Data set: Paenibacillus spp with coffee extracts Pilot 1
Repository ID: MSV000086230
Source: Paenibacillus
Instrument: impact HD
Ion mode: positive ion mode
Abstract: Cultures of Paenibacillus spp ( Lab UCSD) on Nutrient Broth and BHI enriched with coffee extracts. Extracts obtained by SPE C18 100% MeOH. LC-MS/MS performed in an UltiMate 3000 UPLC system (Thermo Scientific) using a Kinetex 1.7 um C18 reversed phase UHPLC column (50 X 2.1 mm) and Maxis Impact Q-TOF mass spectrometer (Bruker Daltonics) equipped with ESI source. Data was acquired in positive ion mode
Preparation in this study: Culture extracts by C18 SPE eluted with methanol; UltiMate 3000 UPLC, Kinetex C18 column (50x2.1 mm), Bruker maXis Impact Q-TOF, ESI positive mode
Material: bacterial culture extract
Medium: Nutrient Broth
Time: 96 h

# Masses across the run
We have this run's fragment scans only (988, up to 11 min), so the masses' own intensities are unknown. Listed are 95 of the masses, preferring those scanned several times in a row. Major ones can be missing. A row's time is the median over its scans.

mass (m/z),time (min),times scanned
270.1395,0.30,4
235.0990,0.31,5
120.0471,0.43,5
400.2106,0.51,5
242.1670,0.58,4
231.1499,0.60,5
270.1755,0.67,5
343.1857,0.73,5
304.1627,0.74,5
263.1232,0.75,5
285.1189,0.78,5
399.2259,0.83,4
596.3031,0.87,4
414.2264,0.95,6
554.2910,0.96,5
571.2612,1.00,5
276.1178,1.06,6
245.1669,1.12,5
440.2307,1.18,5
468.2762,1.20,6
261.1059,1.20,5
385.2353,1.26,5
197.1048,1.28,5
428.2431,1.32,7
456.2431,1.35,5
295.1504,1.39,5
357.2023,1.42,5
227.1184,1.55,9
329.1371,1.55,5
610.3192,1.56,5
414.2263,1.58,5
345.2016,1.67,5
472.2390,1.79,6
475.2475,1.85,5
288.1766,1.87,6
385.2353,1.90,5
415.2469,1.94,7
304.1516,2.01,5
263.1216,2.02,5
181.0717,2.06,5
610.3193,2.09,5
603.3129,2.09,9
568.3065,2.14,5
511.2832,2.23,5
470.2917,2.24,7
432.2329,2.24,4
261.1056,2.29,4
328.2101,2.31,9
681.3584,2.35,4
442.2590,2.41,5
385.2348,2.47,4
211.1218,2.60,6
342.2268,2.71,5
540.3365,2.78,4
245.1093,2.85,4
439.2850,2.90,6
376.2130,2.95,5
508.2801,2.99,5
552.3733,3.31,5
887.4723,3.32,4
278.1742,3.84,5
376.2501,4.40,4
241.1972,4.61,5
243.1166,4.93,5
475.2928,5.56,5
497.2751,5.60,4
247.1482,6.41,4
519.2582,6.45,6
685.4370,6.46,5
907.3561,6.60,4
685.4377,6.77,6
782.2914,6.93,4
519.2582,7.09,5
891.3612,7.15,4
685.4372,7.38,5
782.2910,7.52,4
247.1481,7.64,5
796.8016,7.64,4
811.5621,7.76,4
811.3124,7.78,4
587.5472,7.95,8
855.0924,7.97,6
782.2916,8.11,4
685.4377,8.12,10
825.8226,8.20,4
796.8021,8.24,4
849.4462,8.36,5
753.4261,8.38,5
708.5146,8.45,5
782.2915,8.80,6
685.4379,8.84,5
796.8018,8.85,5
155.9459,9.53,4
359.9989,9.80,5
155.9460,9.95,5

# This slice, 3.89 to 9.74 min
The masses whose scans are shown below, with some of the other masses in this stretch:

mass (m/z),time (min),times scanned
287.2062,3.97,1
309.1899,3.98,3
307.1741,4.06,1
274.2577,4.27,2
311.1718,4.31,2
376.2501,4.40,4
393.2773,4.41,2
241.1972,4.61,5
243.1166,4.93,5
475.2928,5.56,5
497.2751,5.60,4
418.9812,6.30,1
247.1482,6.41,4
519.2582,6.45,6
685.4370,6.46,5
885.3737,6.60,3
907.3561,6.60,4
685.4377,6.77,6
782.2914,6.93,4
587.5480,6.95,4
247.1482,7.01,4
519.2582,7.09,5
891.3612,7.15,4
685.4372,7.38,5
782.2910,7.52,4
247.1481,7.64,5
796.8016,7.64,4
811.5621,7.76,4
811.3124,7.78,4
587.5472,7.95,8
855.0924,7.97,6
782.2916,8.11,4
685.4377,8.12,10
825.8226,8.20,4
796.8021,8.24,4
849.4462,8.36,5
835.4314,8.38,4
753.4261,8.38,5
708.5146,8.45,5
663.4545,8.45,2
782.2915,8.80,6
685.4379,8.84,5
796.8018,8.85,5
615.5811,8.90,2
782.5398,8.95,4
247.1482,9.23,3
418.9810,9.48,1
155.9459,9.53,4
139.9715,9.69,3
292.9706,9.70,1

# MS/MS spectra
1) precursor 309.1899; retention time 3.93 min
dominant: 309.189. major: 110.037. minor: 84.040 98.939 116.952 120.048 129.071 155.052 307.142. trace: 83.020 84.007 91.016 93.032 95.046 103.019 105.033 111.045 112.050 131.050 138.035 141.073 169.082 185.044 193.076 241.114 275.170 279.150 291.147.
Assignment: Small ions: 112.050 C4H6N3O+, 111.045 C6H7O2+, 84.007 C3H2NO2+. No formula scored well. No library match.

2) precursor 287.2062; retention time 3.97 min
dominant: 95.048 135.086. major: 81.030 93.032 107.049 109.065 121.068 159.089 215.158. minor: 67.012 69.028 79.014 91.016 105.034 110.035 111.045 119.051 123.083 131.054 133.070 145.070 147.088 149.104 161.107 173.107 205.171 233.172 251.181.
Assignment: No formula scored well. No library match.

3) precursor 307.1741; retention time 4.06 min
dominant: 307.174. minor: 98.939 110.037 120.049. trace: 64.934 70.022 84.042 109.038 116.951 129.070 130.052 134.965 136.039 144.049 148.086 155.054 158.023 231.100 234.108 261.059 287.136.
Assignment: Small ions: 148.086 C8H10N3+. No formula scored well. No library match.

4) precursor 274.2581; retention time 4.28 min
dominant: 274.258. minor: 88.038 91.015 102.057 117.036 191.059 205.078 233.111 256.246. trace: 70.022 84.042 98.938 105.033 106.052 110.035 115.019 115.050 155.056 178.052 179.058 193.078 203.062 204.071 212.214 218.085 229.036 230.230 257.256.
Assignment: No formula scored well. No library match.

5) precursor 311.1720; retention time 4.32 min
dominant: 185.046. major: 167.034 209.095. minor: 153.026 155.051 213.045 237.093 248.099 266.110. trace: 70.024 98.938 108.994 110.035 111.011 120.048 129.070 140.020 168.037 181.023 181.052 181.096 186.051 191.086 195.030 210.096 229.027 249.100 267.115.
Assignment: Small ions: 110.035 C4H4N3O+. Candidate ion formulas, none certain: C14H23N4O4+ 0.14. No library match.

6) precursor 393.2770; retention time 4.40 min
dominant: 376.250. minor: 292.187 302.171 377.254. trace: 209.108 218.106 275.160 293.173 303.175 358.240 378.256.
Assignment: Neutral losses: NH3 to 376.250. Candidate ion formulas, none certain: C22H37N2O4+ 0.40. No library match.

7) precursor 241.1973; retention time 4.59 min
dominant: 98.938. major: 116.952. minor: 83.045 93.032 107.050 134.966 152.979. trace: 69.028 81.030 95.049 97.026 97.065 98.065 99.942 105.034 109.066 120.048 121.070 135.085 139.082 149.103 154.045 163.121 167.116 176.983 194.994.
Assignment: No formula scored well. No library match.

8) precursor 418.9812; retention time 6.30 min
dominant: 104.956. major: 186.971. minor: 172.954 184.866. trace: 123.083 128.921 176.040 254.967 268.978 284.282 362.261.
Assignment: Reads as inorganic or metal-containing ion.

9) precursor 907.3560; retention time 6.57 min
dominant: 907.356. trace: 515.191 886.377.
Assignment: Best ion formula, uncertain: C42H60NaO20+. A better scan would help confirm this.

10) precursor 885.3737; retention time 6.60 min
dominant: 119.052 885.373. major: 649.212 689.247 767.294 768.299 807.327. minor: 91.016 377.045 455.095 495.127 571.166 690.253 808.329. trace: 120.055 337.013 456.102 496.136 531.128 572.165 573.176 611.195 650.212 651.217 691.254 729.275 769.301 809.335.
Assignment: Best ion formula, uncertain: C42H61O20+. Another ion of the same compound would help confirm this.
Peak assignments:
571.166 = C25H31O15+
611.195 = C28H35O15+
649.212 = C31H37O15+
689.247 = C27H45O20+ (loss of C15H16)
768.299 = C40H48O15+•
807.327 = C36H55O20+ (loss of C6H6)
885.373 = precursor

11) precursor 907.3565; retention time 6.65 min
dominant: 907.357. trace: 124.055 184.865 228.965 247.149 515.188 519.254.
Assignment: Best ion formula, uncertain: C42H60NaO20+. A better scan would help confirm this.
Peak assignments:
247.149 = C19H19+
515.188 = C25H32NaO10+
519.254 = C26H40NaO9+
907.357 = precursor

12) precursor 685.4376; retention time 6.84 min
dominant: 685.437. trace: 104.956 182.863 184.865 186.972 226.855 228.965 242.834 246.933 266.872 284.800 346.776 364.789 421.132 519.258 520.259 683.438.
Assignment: Best ion formula, uncertain: C42H63NaO4P+. Another ion of the same compound would help confirm this.

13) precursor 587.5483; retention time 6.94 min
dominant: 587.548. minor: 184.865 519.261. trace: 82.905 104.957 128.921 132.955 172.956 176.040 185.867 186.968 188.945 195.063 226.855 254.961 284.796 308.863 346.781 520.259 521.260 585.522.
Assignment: Reads as inorganic or metal-containing ion. A better scan would help confirm this.

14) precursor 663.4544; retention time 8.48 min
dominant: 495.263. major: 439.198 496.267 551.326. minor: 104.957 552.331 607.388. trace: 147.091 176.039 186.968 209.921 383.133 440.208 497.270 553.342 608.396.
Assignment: Best ion formula, uncertain: C42H64O4P+. The call may need more than this one scan.

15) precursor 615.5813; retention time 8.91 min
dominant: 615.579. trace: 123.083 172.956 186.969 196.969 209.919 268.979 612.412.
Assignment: Reads as inorganic or metal-containing ion.

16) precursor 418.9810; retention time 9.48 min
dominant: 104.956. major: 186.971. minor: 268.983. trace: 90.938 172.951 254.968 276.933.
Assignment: Reads as inorganic or metal-containing ion.

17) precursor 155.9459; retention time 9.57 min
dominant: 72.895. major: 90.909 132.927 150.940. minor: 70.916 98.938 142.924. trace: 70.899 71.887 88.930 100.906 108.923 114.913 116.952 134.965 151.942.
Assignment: Reads as inorganic or metal-containing ion.

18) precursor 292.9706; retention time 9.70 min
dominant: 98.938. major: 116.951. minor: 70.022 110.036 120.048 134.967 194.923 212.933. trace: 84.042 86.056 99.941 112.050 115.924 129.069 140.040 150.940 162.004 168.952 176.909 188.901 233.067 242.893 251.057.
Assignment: Reads as inorganic or metal-containing ion. A better scan would help confirm this.

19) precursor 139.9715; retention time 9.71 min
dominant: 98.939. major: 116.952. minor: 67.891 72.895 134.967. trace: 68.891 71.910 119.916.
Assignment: Reads as inorganic or metal-containing ion.

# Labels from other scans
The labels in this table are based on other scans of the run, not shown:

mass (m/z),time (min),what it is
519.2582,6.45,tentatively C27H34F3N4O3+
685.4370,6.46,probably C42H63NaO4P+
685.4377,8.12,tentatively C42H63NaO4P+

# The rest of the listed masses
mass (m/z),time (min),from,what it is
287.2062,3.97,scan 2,unknown
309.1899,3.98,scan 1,unknown
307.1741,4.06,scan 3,unknown
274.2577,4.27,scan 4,unknown
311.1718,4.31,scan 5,unknown
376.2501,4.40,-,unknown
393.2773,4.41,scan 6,unknown
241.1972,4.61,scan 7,unknown
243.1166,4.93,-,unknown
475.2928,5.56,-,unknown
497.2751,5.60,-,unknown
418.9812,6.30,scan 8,probably an inorganic or metal-containing ion
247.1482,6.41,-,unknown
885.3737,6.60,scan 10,tentatively C42H61O20+
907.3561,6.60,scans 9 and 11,tentatively C42H60NaO20+
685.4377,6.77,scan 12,tentatively C42H63NaO4P+
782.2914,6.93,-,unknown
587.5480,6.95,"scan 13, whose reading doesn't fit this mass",unknown
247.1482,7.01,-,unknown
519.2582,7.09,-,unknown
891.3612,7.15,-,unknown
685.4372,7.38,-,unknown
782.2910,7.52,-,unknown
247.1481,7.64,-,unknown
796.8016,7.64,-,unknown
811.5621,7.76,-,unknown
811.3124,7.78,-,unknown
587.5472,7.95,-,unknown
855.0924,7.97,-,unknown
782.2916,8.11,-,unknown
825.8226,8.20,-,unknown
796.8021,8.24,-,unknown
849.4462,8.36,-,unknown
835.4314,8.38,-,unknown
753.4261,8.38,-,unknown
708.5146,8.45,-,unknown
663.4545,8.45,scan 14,tentatively C42H64O4P+
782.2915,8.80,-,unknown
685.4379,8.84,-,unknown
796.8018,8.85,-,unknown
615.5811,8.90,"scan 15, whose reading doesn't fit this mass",unknown
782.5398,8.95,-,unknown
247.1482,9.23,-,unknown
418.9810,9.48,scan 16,probably an inorganic or metal-containing ion
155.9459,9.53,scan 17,probably an inorganic or metal-containing ion
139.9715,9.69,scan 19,probably an inorganic or metal-containing ion
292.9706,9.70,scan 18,probably an inorganic or metal-containing ion